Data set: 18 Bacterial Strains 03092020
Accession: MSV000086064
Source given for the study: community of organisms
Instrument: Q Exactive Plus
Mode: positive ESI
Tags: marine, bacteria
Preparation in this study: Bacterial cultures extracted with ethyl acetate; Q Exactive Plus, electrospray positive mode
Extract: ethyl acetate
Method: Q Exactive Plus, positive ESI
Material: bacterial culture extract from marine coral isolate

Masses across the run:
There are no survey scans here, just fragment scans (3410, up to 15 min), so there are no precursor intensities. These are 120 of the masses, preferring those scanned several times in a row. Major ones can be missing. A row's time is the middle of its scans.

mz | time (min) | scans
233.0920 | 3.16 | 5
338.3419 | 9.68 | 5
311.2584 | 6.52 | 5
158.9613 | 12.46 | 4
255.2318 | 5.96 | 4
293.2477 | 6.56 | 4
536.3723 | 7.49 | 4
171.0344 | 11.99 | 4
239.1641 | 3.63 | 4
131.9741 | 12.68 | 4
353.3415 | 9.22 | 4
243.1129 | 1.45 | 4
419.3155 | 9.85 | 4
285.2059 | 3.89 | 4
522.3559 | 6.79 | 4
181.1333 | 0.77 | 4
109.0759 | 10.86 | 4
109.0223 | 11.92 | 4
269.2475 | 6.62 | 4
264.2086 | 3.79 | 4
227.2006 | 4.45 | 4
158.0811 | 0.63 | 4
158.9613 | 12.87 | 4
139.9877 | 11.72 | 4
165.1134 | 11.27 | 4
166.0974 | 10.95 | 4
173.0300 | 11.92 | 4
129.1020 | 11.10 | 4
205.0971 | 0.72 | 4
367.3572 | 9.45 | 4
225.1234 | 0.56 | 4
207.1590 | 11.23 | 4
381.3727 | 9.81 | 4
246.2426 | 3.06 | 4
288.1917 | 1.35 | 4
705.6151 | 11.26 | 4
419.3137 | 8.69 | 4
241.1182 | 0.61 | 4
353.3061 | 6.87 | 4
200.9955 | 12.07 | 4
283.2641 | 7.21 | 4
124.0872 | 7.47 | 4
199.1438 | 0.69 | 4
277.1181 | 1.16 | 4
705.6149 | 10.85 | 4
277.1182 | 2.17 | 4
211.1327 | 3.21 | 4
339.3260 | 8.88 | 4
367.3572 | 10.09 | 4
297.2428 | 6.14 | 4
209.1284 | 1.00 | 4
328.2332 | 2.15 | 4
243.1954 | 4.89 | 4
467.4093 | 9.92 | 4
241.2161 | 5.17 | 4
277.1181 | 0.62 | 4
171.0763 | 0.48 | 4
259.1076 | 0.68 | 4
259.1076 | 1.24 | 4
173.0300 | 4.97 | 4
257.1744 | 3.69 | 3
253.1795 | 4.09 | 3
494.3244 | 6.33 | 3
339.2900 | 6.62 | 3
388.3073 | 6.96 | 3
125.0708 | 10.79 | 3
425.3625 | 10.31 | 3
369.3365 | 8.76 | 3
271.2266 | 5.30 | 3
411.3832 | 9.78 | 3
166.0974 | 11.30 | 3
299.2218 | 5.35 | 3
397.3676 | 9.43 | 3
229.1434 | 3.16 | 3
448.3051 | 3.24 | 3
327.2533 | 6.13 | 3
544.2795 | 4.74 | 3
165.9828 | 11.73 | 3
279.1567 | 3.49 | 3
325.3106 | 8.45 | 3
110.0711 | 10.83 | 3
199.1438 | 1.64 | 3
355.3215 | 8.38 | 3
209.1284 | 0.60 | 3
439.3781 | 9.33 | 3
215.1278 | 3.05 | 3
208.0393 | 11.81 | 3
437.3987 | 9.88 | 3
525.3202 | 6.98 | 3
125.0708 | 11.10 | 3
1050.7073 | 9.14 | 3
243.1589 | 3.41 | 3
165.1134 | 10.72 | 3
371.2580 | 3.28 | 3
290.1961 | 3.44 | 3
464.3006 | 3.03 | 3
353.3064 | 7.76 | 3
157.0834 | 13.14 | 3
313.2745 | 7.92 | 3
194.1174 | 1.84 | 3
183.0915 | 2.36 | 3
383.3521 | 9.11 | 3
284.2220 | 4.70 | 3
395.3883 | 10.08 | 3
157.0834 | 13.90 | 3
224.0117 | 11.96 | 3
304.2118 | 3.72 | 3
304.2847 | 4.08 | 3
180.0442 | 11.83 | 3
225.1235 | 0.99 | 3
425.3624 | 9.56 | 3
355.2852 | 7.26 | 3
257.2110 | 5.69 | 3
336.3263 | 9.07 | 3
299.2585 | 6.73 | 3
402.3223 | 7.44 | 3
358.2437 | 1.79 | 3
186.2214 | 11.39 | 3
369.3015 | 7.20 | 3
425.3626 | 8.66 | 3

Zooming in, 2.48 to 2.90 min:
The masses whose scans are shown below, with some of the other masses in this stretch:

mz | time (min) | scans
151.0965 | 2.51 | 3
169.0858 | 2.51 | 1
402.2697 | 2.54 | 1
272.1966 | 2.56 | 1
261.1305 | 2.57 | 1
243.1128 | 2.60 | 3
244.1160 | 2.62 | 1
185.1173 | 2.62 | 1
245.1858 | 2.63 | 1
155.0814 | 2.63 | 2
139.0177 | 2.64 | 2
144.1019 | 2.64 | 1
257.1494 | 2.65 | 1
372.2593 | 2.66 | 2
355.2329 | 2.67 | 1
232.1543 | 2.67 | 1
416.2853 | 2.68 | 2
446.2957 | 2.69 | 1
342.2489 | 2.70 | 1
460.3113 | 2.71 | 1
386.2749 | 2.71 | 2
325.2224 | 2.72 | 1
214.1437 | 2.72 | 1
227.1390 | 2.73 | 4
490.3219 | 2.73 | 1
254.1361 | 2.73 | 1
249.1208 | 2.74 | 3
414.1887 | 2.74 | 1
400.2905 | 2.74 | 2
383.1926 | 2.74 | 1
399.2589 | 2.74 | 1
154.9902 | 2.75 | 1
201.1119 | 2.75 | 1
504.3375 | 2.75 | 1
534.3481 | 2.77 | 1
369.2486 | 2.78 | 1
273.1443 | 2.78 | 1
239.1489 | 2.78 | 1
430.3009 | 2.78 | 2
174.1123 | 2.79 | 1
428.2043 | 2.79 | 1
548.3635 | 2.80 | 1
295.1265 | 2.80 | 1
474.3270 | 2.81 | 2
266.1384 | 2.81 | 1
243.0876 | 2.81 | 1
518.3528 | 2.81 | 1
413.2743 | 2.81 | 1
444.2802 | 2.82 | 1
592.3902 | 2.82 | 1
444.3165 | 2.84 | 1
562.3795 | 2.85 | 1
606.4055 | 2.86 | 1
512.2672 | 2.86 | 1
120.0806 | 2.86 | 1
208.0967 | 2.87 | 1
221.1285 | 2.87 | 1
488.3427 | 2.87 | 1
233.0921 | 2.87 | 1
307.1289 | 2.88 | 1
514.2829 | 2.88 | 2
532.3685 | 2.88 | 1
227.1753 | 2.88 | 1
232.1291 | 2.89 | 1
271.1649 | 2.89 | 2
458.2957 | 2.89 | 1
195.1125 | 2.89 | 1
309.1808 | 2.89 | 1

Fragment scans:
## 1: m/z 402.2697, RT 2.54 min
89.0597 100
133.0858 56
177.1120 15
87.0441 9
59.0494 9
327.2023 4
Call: C17H40NO9+; most likely C17H36O9 as [M+NH4]+. No structure assigned. Confidence 0.98. Likely class: Organooxygen compounds.
Structure candidates for C17H36O9 [M+NH4]+, most likely first:
COCCOCCOCCOCCOCCOCCOCCOCCO 0.23
OCCOCCOCCOCCCOCCOCCOCCOCCO (in silico) 0.06
OCCOCCOCCCOCCOCCOCCOCCOCCO (in silico) 0.03
not listed 0.68
Peak assignments:
59.0494 C3H7O+
87.0441 C4H7O2+
89.0597 C4H9O2+
133.0858 C6H13O3+
177.1120 C8H17O4+
327.2023 C14H31O8+

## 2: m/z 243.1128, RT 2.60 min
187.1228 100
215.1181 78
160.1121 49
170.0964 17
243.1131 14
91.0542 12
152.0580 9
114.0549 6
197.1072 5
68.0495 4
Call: The ion is C14H15N2O2+. Confidence 1.00. Likely class: Carboxylic acids and derivatives.
Peak assignments:
68.0495 C4H6N+
91.0542 C7H7+
114.0549 C5H8NO2+
160.1121 C11H14N+
170.0964 C12H12N+
187.1228 C12H15N2+
197.1072 C13H13N2+
215.1181 C13H15N2O+
243.1131 C14H15N2O2+ (precursor)

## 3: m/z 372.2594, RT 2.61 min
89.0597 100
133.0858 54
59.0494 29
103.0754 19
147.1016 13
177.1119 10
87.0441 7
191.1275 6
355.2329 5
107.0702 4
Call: C16H38NO8+; most likely C16H34O8 as [M+NH4]+. No structure assigned. Confidence 1.00. Likely class: Organooxygen compounds.
Structure candidates for C16H34O8 [M+NH4]+, most likely first:
COCCOCCOCCOCCOCCOCCOCCOC 0.08
CC(O)COC(C)COCCOCCOCCOCCOCCO (in silico) 0.06
OCCCOCCOCCOCCOCCOCCOCCCO 0.04
not listed 0.82
Peak assignments:
59.0494 C3H7O+
87.0441 C4H7O2+
89.0597 C4H9O2+
103.0754 C5H11O2+
107.0702 C4H11O3+
133.0858 C6H13O3+
147.1016 C7H15O3+
177.1119 C8H17O4+
191.1275 C9H19O4+
355.2329 C16H35O8+

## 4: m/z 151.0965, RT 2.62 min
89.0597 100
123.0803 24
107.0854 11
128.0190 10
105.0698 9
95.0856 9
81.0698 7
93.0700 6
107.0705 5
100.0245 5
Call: C6H15O4+; most likely C6H14O4 as [M+H]+. No structure assigned. Confidence 0.96. Likely class: Organooxygen compounds.
Structure candidates for C6H14O4 [M+H]+, most likely first:
Triethylene glycol, OCCOCCOCCO 0.62
not listed 0.38
Peak assignments:
89.0597 C4H9O2+
107.0705 C4H11O3+

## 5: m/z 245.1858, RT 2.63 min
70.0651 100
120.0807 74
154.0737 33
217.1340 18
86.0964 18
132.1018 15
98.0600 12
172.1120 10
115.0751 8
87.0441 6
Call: C12H25N2O3+; most likely C12H24N2O3 as [M+H]+. No structure assigned. Confidence 0.94. Likely class: Carboxylic acids and derivatives.
Structure candidates for C12H24N2O3 [M+H]+, most likely first:
Isoleucylisoleucine, CCC(C)C(N)C(=O)NC(C(=O)O)C(C)CC 0.08
H-Leu-Ile-OH, CCC(C)C(NC(=O)C(N)CC(C)C)C(=O)O 0.06
Leucylleucine, CC(C)CC(N)C(=O)NC(CC(C)C)C(=O)O 0.05
H-Ile-Leu-OH, CCC(C)C(N)C(=O)NC(CC(C)C)C(=O)O 0.04
not listed 0.77
Peak assignments:
70.0651 C4H8N+
86.0964 C5H12N+
87.0441 C4H7O2+
98.0600 C5H8NO+
115.0751 C6H11O2+
120.0807 C8H10N+
132.1018 C6H14NO2+

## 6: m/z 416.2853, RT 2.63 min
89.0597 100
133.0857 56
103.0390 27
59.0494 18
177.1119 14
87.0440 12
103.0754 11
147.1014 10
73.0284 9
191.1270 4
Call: C18H42NO9+; most likely C18H38O9 as [M+NH4]+. No structure assigned. Confidence 0.98. Likely class: Organooxygen compounds.
Structure candidates for C18H38O9 [M+NH4]+, most likely first:
CC(O)COC(C)COCCOCCOCCOCCOCCOCCO (in silico) 0.13
COCCOCCOCCOCCOCCOCCOCCOCCCO 0.05
COCCOCCOCCOCCOCCOCCOCCOCCOC 0.05
CC(CO)OCC(C)OCCOCCOCCOCCOCCOCCO (in silico) 0.03
not listed 0.74
Peak assignments:
59.0494 C3H7O+
73.0284 C3H5O2+
87.0440 C4H7O2+
89.0597 C4H9O2+
103.0390 C4H7O3+
103.0754 C5H11O2+
133.0857 C6H13O3+
147.1014 C7H15O3+
177.1119 C8H17O4+
191.1270 C9H19O4+

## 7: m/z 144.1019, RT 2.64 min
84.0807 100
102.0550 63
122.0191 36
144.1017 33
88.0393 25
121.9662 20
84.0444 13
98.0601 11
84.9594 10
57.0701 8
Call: The ion is C7H14NO2+. Confidence 1.00.
Peak assignments:
57.0701 C4H9+
84.0444 C4H6NO+
84.0807 C5H10N+
88.0393 C3H6NO2+
98.0601 C5H8NO+
102.0550 C4H8NO2+
144.1017 C7H14NO2+ (precursor)

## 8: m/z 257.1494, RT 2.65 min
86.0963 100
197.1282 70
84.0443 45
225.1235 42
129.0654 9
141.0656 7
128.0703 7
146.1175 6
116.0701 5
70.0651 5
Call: C12H21N2O4+; most likely C12H20N2O4 as [M+H]+. No structure assigned. Confidence 0.92. Likely class: Carboxylic acids and derivatives.
Peak assignments:
70.0651 C4H8N+
84.0443 C4H6NO+
86.0963 C5H12N+
116.0701 C5H10NO2+
128.0703 C6H10NO2+
129.0654 C5H9N2O2+
141.0656 C6H9N2O2+
146.1175 C7H16NO2+
197.1282 C10H17N2O2+
225.1235 C11H17N2O3+

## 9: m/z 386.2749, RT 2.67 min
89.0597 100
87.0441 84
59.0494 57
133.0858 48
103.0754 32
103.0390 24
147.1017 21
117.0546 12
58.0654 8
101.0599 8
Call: C17H40NO8+; most likely C17H36O8 as [M+NH4]+. No structure assigned. Confidence 0.93. Likely class: Organooxygen compounds.
Structure candidates for C17H36O8 [M+NH4]+, most likely first:
CC(CO)OCC(C)OCC(C)OCCOCCOCCOCCO (in silico) 0.15
CCCOCCOCCOCCOCCOCCOCCOCCO 0.04
not listed 0.81
Peak assignments:
59.0494 C3H7O+
87.0441 C4H7O2+
89.0597 C4H9O2+
101.0599 C5H9O2+
103.0390 C4H7O3+
103.0754 C5H11O2+
117.0546 C5H9O3+
133.0858 C6H13O3+
147.1017 C7H15O3+

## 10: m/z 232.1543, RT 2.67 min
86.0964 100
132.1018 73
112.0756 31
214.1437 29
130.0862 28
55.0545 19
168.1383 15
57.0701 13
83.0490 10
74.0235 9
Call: The ion is C11H22NO4+. Confidence 1.00. Likely class: Carboxylic acids and derivatives.
Peak assignments:
55.0545 C4H7+
57.0701 C4H9+
74.0235 C2H4NO2+
83.0490 C5H7O+
86.0964 C5H12N+
112.0756 C6H10NO+
130.0862 C6H12NO2+
132.1018 C6H14NO2+
168.1383 C10H18NO+
214.1437 C11H20NO3+

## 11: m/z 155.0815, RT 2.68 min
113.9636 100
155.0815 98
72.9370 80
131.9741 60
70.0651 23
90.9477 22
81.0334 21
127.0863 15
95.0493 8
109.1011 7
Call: The ion is C7H11N2O2+. Much of the strong signal is not assigned to this ion.

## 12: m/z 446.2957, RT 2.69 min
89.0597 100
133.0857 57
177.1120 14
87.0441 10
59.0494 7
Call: C19H44NO10+; most likely C19H40O10 as [M+NH4]+. No structure assigned. Confidence 0.99. Likely class: Organooxygen compounds.
Structure candidates for C19H40O10 [M+NH4]+, most likely first:
CC(O)COCCOCCOCCOCCOCCOCCOCCOCCO 0.27
CC(CO)OCCOCCOCCOCCOCCOCCOCCOCCO (in silico) 0.09
nonaethylene glycol monomethyl ether, COCCOCCOCCOCCOCCOCCOCCOCCOCCO 0.07
OCCCOCCOCCOCCOCCOCCOCCOCCOCCO (in silico) 0.04
not listed 0.53
Peak assignments:
59.0494 C3H7O+
87.0441 C4H7O2+
89.0597 C4H9O2+
133.0857 C6H13O3+
177.1120 C8H17O4+

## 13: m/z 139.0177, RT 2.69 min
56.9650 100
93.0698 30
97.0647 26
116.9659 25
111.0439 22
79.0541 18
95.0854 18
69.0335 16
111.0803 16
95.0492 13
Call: Unassigned.

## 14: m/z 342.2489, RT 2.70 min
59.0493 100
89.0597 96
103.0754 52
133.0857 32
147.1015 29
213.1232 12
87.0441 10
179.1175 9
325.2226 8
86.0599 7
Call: C15H36NO7+; most likely C15H32O7 as [M+NH4]+. No structure assigned. Confidence 0.97. Likely class: Organooxygen compounds.
Structure candidates for C15H32O7 [M+NH4]+, most likely first:
CCOCCOCCOCCOCCOCCOCCOC 0.11
COCCOCCCOCCOCCOCCOCCOC (in silico) 0.08
OCCCOCCCOCCCOCCOCCOCCO (in silico) 0.03
not listed 0.78
Peak assignments:
59.0493 C3H7O+
87.0441 C4H7O2+
89.0597 C4H9O2+
103.0754 C5H11O2+
133.0857 C6H13O3+
147.1015 C7H15O3+
325.2226 C15H33O7+

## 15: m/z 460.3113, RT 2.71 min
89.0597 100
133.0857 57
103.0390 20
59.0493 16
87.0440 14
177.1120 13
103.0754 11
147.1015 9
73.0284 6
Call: C20H46NO10+; most likely C20H42O10 as [M+NH4]+. No structure assigned. Confidence 0.98. Likely class: Organooxygen compounds.
Structure candidates for C20H42O10 [M+NH4]+, most likely first:
CC(O)COC(C)COCCOCCOCCOCCOCCOCCOCCO (in silico) 0.09
CC(CO)OCC(C)OCCOCCOCCOCCOCCOCCOCCO (in silico) 0.06
not listed 0.85
Peak assignments:
59.0493 C3H7O+
73.0284 C3H5O2+
87.0440 C4H7O2+
89.0597 C4H9O2+
103.0390 C4H7O3+
103.0754 C5H11O2+
133.0857 C6H13O3+
147.1015 C7H15O3+
177.1120 C8H17O4+

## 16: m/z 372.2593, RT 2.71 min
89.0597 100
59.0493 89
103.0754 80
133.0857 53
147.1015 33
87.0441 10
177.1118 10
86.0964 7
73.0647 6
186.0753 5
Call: C16H38NO8+; most likely C16H34O8 as [M+NH4]+. No structure assigned. Confidence 0.97. Likely class: Organooxygen compounds.
Structure candidates for C16H34O8 [M+NH4]+, most likely first:
COCCOCCOCCOCCOCCOCCOCCOC 0.08
CC(O)COC(C)COCCOCCOCCOCCOCCO (in silico) 0.06
OCCCOCCOCCOCCOCCOCCOCCCO 0.04
not listed 0.82
Peak assignments:
59.0493 C3H7O+
73.0647 C4H9O+
87.0441 C4H7O2+
89.0597 C4H9O2+
103.0754 C5H11O2+
133.0857 C6H13O3+
147.1015 C7H15O3+
177.1118 C8H17O4+
186.0753 C8H12NO4+

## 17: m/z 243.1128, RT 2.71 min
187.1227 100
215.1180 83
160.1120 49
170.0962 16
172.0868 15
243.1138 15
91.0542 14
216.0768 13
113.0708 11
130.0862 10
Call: The ion is C14H15N2O2+. Confidence 1.00. Likely class: Carboxylic acids and derivatives.
Structure candidates, most likely first:
cyclo(-L-Phe-D-6-Hyp), O=C1C(Cc2ccccc2)N=C(O)C2(O)CCCN12 as [M+H-H2O]+ 0.10
cyclo(6,7-en-Pro-Phe), O=C1NC(Cc2ccccc2)C(=O)N2CCC=C12 as [M+H]+ 0.08
not listed 0.82
Peak assignments:
91.0542 C7H7+
113.0708 C5H9N2O+
160.1120 C11H14N+
170.0962 C12H12N+
187.1227 C12H15N2+
215.1180 C13H15N2O+
243.1138 C14H15N2O2+ (precursor)

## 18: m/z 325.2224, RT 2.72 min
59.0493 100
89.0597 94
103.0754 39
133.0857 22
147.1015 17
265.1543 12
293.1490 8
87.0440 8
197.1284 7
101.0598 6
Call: Elutes with scan 14, and the two masses fit one molecule, C15H32O7, as [M+NH4]+ there and [M+H]+ here. So this ion is probably C15H33O7+.
Structure candidates for C15H32O7 [M+H]+, most likely first:
OCCCOCCCOCCCOCCOCCOCCO (in silico) 0.06
CCOCCOCCOCCOCCOCCOCCOC 0.05
COCCOCCCOCCOCCOCCOCCOC (in silico) 0.03
not listed 0.86
Peak assignments:
59.0493 C3H7O+
87.0440 C4H7O2+
89.0597 C4H9O2+
101.0598 C5H9O2+
103.0754 C5H11O2+
133.0857 C6H13O3+
147.1015 C7H15O3+

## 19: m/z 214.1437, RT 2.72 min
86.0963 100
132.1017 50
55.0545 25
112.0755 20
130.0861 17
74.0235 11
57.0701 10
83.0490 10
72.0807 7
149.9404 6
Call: C11H19NO3, [M+H]+, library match (level 2). SMILES CCC=CC(=O)NC(CC(C)C)C(=O)O Isomers are not excluded.
Peak assignments:
55.0545 C4H7+
57.0701 C4H9+
72.0807 C4H10N+
74.0235 C2H4NO2+
83.0490 C5H7O+
86.0963 C5H12N+
112.0755 C6H10NO+
130.0861 C6H12NO2+
132.1017 C6H14NO2+

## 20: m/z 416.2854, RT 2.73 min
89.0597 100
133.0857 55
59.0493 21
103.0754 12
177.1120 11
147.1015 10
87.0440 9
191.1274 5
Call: C18H42NO9+; most likely C18H38O9 as [M+NH4]+. No structure assigned. Confidence 0.99. Likely class: Organooxygen compounds.
Structure candidates for C18H38O9 [M+NH4]+, most likely first:
CC(O)COC(C)COCCOCCOCCOCCOCCOCCO (in silico) 0.13
COCCOCCOCCOCCOCCOCCOCCOCCCO 0.05
COCCOCCOCCOCCOCCOCCOCCOCCOC 0.05
CC(CO)OCC(C)OCCOCCOCCOCCOCCOCCO (in silico) 0.03
not listed 0.74
Peak assignments:
59.0493 C3H7O+
87.0440 C4H7O2+
89.0597 C4H9O2+
103.0754 C5H11O2+
133.0857 C6H13O3+
147.1015 C7H15O3+
177.1120 C8H17O4+
191.1274 C9H19O4+

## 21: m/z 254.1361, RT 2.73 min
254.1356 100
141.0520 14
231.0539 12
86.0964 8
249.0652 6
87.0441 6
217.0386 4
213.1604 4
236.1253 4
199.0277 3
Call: C11H21NNaO4+; most likely C11H21NO4 as [M+Na]+. No structure assigned. Confidence 0.91. Likely class: Carboxylic acids and derivatives. Another ion of the same compound would help confirm this.
Peak assignments:
86.0964 C5H12N+
87.0441 C4H7O2+
141.0520 C5H10NaO3+
236.1253 C11H19NNaO3+
254.1356 C11H21NNaO4+ (precursor)

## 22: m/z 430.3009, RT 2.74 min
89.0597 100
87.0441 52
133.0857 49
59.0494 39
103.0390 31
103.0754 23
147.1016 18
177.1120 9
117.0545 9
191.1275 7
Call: C19H44NO9+; most likely C19H40O9 as [M+NH4]+. No structure assigned. Confidence 0.97. Likely class: Organooxygen compounds.
Peak assignments:
59.0494 C3H7O+
87.0441 C4H7O2+
89.0597 C4H9O2+
103.0390 C4H7O3+
103.0754 C5H11O2+
117.0545 C5H9O3+
133.0857 C6H13O3+
147.1016 C7H15O3+
177.1120 C8H17O4+
191.1275 C9H19O4+

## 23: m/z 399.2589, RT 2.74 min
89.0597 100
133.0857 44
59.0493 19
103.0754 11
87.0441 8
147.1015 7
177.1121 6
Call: Comes out with scan 6, and together they fit one molecule, C18H38O9, as [M+NH4]+ there and [M+H]+ here. So this ion is probably C18H39O9+.
Peak assignments:
59.0493 C3H7O+
87.0441 C4H7O2+
89.0597 C4H9O2+
103.0754 C5H11O2+
133.0857 C6H13O3+
147.1015 C7H15O3+
177.1121 C8H17O4+

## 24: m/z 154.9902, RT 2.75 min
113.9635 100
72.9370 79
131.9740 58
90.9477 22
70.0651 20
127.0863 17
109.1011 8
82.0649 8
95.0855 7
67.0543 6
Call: Likely inorganic or metal-containing ion. Confidence 0.80.

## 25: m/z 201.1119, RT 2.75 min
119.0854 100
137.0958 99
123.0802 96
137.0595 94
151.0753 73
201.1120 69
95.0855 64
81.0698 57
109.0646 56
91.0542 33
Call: C10H17O4+; most likely C10H16O4 as [M+H]+. No structure assigned. Confidence 0.73.
Peak assignments:
81.0698 C6H9+
91.0542 C7H7+
95.0855 C7H11+
109.0646 C7H9O+
119.0854 C9H11+
123.0802 C8H11O+
137.0595 C8H9O2+
137.0958 C9H13O+
151.0753 C9H11O2+
201.1120 C10H17O4+ (precursor)

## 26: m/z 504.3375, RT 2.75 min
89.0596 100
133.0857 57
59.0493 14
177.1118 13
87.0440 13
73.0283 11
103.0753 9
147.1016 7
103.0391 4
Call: C22H50NO11+; most likely C22H46O11 as [M+NH4]+. No structure assigned. Confidence 0.99. Likely class: Organooxygen compounds.
Structure candidates for C22H46O11 [M+NH4]+, most likely first:
CC(O)COC(C)COCCOCCOCCOCCOCCOCCOCCOCCO (in silico) 0.08
COCCOCCOCCOCCOCCOCCOCCOCCOCCOCCOC 0.08
COCCOCCOCCOCCOCCOCCOCCOCCOCCOCCCO 0.03
not listed 0.81
Peak assignments:
59.0493 C3H7O+
73.0283 C3H5O2+
87.0440 C4H7O2+
89.0596 C4H9O2+
103.0391 C4H7O3+
103.0753 C5H11O2+
133.0857 C6H13O3+
147.1016 C7H15O3+
177.1118 C8H17O4+

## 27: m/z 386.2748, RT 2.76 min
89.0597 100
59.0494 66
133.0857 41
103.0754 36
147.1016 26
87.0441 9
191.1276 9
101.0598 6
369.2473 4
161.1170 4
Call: C17H40NO8+; most likely C17H36O8 as [M+NH4]+. No structure assigned. Confidence 0.99. Likely class: Organooxygen compounds.
Peak assignments:
59.0494 C3H7O+
87.0441 C4H7O2+
89.0597 C4H9O2+
101.0598 C5H9O2+
103.0754 C5H11O2+
133.0857 C6H13O3+
147.1016 C7H15O3+
161.1170 C8H17O3+
191.1276 C9H19O4+
369.2473 C17H37O8+

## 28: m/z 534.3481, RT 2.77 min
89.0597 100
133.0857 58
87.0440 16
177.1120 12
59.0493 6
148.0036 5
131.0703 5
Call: C23H52NO12+; most likely C23H48O12 as [M+NH4]+. No structure assigned. Confidence 0.99. Likely class: Organooxygen compounds.
Peak assignments:
59.0493 C3H7O+
87.0440 C4H7O2+
89.0597 C4H9O2+
131.0703 C6H11O3+
133.0857 C6H13O3+
177.1120 C8H17O4+

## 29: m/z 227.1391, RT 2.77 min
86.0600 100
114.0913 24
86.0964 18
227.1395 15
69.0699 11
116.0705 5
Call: Likely cyclo(L-Leu-L-4-Hyp), CC(C)CC1NC(=O)C2CC(O)CN2C1=O or a close isomer (C11H18N2O3, [M+H]+). Confidence 0.74. Likely class: Carboxylic acids and derivatives.
Structure candidates for C11H18N2O3 [M+H]+, most likely first:
cyclo(L-Leu-L-4-Hyp), CC(C)CC1NC(=O)C2CC(O)CN2C1=O 0.17
CCC(C)C1NC(=O)C2CC(O)CN2C1=O 0.06
CCC(C)C1NC(=O)C2C(O)CCN2C1=O 0.03
not listed 0.74
Peak assignments:
69.0699 C5H9+
86.0600 C4H8NO+
86.0964 C5H12N+
114.0913 C6H12NO+
116.0705 C5H10NO2+
227.1395 C11H19N2O3+ (precursor)

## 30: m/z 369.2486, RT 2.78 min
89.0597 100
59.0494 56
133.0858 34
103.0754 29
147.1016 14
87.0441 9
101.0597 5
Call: Elutes with scan 9, and together they fit one molecule, C17H36O8, as [M+NH4]+ there and [M+H]+ here. So this ion is probably C17H37O8+.
Peak assignments:
59.0494 C3H7O+
87.0441 C4H7O2+
89.0597 C4H9O2+
101.0597 C5H9O2+
103.0754 C5H11O2+
133.0858 C6H13O3+
147.1016 C7H15O3+

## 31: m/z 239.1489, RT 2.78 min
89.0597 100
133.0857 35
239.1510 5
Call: Likely pentaethylene glycol, OCCOCCOCCOCCOCCO (C10H22O6, [M+H]+). Confidence 0.86. Likely class: Organooxygen compounds.
Structure candidates for C10H22O6 [M+H]+, most likely first:
pentaethylene glycol, OCCOCCOCCOCCOCCO 0.86
not listed 0.14
Peak assignments:
89.0597 C4H9O2+ (*CCOCCO)
133.0857 C6H13O3+ (*CCOCCOCCO)
239.1510 C10H23O6+ (precursor)

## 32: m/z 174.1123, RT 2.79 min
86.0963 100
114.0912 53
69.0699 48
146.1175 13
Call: C8H16NO3+; most likely C8H15NO3 as [M+H]+. No structure assigned. Confidence 0.97. Likely class: Carboxylic acids and derivatives.
Peak assignments:
69.0699 C5H9+
86.0963 C5H12N+
114.0912 C6H12NO+
146.1175 C7H16NO2+

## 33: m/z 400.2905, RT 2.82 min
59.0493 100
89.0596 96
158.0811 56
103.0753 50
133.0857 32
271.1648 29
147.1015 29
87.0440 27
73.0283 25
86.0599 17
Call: The ion is C18H42NO8+. Confidence 0.99. Likely class: Organooxygen compounds.
Peak assignments:
59.0493 C3H7O+
73.0283 C3H5O2+
87.0440 C4H7O2+
89.0596 C4H9O2+
103.0753 C5H11O2+
133.0857 C6H13O3+
147.1015 C7H15O3+
158.0811 C7H12NO3+

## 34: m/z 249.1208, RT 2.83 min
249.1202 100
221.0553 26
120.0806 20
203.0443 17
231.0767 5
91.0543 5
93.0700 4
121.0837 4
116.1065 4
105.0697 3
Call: Ion formula probably C11H18N2NaO3+. This scan alone may not settle the call.

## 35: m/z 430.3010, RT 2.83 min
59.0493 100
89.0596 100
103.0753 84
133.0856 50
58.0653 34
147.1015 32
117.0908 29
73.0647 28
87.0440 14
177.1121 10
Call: The ion is C19H44NO9+. Confidence 0.99. Likely class: Organooxygen compounds.
Peak assignments:
59.0493 C3H7O+
73.0647 C4H9O+
87.0440 C4H7O2+
89.0596 C4H9O2+
103.0753 C5H11O2+
117.0908 C6H13O2+
133.0856 C6H13O3+
147.1015 C7H15O3+
177.1121 C8H17O4+

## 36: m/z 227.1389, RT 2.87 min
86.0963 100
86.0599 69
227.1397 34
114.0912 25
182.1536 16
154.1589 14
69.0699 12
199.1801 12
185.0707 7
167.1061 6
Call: Likely cyclo(L-Leu-L-4-Hyp), CC(C)CC1NC(=O)C2CC(O)CN2C1=O or a close isomer (C11H18N2O3, [M+H]+). Confidence 0.74. Likely class: Carboxylic acids and derivatives.
Structure candidates for C11H18N2O3 [M+H]+, most likely first:
cyclo(L-Leu-L-4-Hyp), CC(C)CC1NC(=O)C2CC(O)CN2C1=O 0.17
CCC(C)C1NC(=O)C2CC(O)CN2C1=O 0.06
CCC(C)C1NC(=O)C2C(O)CCN2C1=O 0.03
not listed 0.74
Peak assignments:
69.0699 C5H9+
86.0599 C4H8NO+
86.0963 C5H12N+
114.0912 C6H12NO+
167.1061 C10H15O2+
227.1397 C11H19N2O3+ (precursor)

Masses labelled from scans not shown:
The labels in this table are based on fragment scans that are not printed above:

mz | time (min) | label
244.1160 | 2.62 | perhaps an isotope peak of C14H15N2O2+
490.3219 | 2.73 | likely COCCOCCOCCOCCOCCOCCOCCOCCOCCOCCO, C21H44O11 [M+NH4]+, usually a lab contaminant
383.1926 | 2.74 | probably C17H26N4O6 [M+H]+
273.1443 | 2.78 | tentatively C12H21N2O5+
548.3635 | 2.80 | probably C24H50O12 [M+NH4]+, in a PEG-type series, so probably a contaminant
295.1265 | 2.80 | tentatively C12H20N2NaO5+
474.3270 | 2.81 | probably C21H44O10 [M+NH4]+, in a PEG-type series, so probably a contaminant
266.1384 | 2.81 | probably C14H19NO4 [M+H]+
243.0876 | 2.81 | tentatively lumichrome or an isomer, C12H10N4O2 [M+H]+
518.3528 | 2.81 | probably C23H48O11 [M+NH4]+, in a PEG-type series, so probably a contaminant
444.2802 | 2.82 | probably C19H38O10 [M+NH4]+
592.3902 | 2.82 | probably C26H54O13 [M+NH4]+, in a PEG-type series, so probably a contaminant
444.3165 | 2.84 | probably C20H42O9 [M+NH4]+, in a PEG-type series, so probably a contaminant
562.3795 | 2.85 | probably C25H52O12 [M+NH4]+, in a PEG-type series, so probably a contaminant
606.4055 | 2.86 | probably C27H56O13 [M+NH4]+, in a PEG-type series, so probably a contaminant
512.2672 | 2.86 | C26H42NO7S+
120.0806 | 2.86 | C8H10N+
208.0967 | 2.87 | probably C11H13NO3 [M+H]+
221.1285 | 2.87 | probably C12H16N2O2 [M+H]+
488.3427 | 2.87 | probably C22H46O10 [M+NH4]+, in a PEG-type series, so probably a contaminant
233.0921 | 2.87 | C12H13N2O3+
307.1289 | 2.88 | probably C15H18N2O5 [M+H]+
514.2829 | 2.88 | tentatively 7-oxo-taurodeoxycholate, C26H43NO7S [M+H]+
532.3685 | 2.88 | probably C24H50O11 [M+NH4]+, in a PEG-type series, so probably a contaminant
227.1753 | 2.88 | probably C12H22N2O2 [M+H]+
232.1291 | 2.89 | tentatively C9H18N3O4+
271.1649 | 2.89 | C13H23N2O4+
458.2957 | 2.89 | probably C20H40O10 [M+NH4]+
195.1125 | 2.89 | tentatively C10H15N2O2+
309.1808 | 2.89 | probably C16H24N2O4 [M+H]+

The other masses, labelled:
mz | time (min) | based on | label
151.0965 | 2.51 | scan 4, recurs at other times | probably C6H14O4 [M+H]+ (perhaps background, or a peak's tail)
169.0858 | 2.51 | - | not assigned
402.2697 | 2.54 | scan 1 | probably C17H36O9 [M+NH4]+
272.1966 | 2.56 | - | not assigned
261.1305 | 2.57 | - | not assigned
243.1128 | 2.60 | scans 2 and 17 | C14H15N2O2+
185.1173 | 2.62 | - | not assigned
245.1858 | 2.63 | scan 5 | probably C12H24N2O3 [M+H]+
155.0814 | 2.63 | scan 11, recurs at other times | probably C7H11N2O2+ (the spectrum may be mixed) (perhaps background, or a peak's tail)
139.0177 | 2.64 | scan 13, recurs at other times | not assigned (perhaps background, or a peak's tail)
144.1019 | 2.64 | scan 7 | C7H14NO2+
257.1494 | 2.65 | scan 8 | probably C12H20N2O4 [M+H]+
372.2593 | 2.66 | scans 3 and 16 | probably C16H34O8 [M+NH4]+, in a PEG-type series, so probably a contaminant
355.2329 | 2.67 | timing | probably [M+H]+ of the molecule that gives 372.2593 (C16H34O8), in a PEG-type series, so probably a contaminant
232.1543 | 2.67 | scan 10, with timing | probably [M+H]+ of the molecule that gives 254.1361 (C11H21NO4)
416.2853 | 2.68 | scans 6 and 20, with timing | probably [M+NH4]+ of the molecule that gives 399.2589 (C18H38O9)
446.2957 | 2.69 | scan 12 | probably C19H40O10 [M+NH4]+
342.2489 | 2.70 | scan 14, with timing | probably [M+NH4]+ of the molecule that gives 325.2224 (C15H32O7)
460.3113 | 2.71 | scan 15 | probably C20H42O10 [M+NH4]+, in a PEG-type series, so probably a contaminant
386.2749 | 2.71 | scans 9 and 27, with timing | probably [M+NH4]+ of the molecule that gives 369.2486 (C17H36O8)
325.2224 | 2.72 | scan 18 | probably C15H32O7 [M+H]+
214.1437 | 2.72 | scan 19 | putatively CCC=CC(=O)NC(CC(C)C)C(=O)O or an isomer, C11H19NO3 [M+H]+
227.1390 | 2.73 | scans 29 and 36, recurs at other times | likely cyclo(L-Leu-L-4-Hyp) or an isomer, C11H18N2O3 [M+H]+ (perhaps background, or a peak's tail)
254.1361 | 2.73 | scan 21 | probably C11H21NO4 [M+Na]+
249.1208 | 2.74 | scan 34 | tentatively C11H18N2NaO3+
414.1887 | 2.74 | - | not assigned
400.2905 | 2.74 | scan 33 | C18H42NO8+, in a PEG-type series, so probably a contaminant
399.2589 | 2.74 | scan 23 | probably C18H38O9 [M+H]+
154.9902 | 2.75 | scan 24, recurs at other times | probably an inorganic or metal-containing ion (perhaps background, or a peak's tail)
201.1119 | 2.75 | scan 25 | probably C10H16O4 [M+H]+
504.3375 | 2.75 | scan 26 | probably C22H46O11 [M+NH4]+, in a PEG-type series, so probably a contaminant
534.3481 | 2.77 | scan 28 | probably C23H48O12 [M+NH4]+
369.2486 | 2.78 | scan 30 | probably C17H36O8 [M+H]+
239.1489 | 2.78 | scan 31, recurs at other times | likely pentaethylene glycol, C10H22O6 [M+H]+, usually a lab contaminant (perhaps background, or a peak's tail)
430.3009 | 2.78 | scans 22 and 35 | probably C19H40O9 [M+NH4]+, in a PEG-type series, so probably a contaminant
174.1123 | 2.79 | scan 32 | probably C8H15NO3 [M+H]+
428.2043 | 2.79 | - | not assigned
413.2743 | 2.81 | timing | probably [M+H]+ of the molecule that gives 430.3009 (C19H40O9), in a PEG-type series, so probably a contaminant

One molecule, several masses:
- At 2.66 min, 2 masses probably come from one molecule, C16H34O8, in a PEG-type series, so probably a contaminant: 372.2593 [M+NH4]+ and 355.2329 [M+H]+.
- At 2.72 min, 2 masses probably come from one molecule, C15H32O7: 325.2224 [M+H]+ and 342.2489 [M+NH4]+.
- At 2.73 min, 2 masses probably come from one molecule, C11H21NO4: 254.1361 [M+Na]+ and 232.1543 [M+H]+.
- At 2.74 min, 2 masses probably come from one molecule, C18H38O9: 399.2589 [M+H]+ and 416.2853 [M+NH4]+.
- At 2.78 min, 2 masses probably come from one molecule, C17H36O8: 369.2486 [M+H]+ and 386.2749 [M+NH4]+.
- At 2.78 min, 2 masses probably come from one molecule, C19H40O9, in a PEG-type series, so probably a contaminant: 430.3009 [M+NH4]+ and 413.2743 [M+H]+.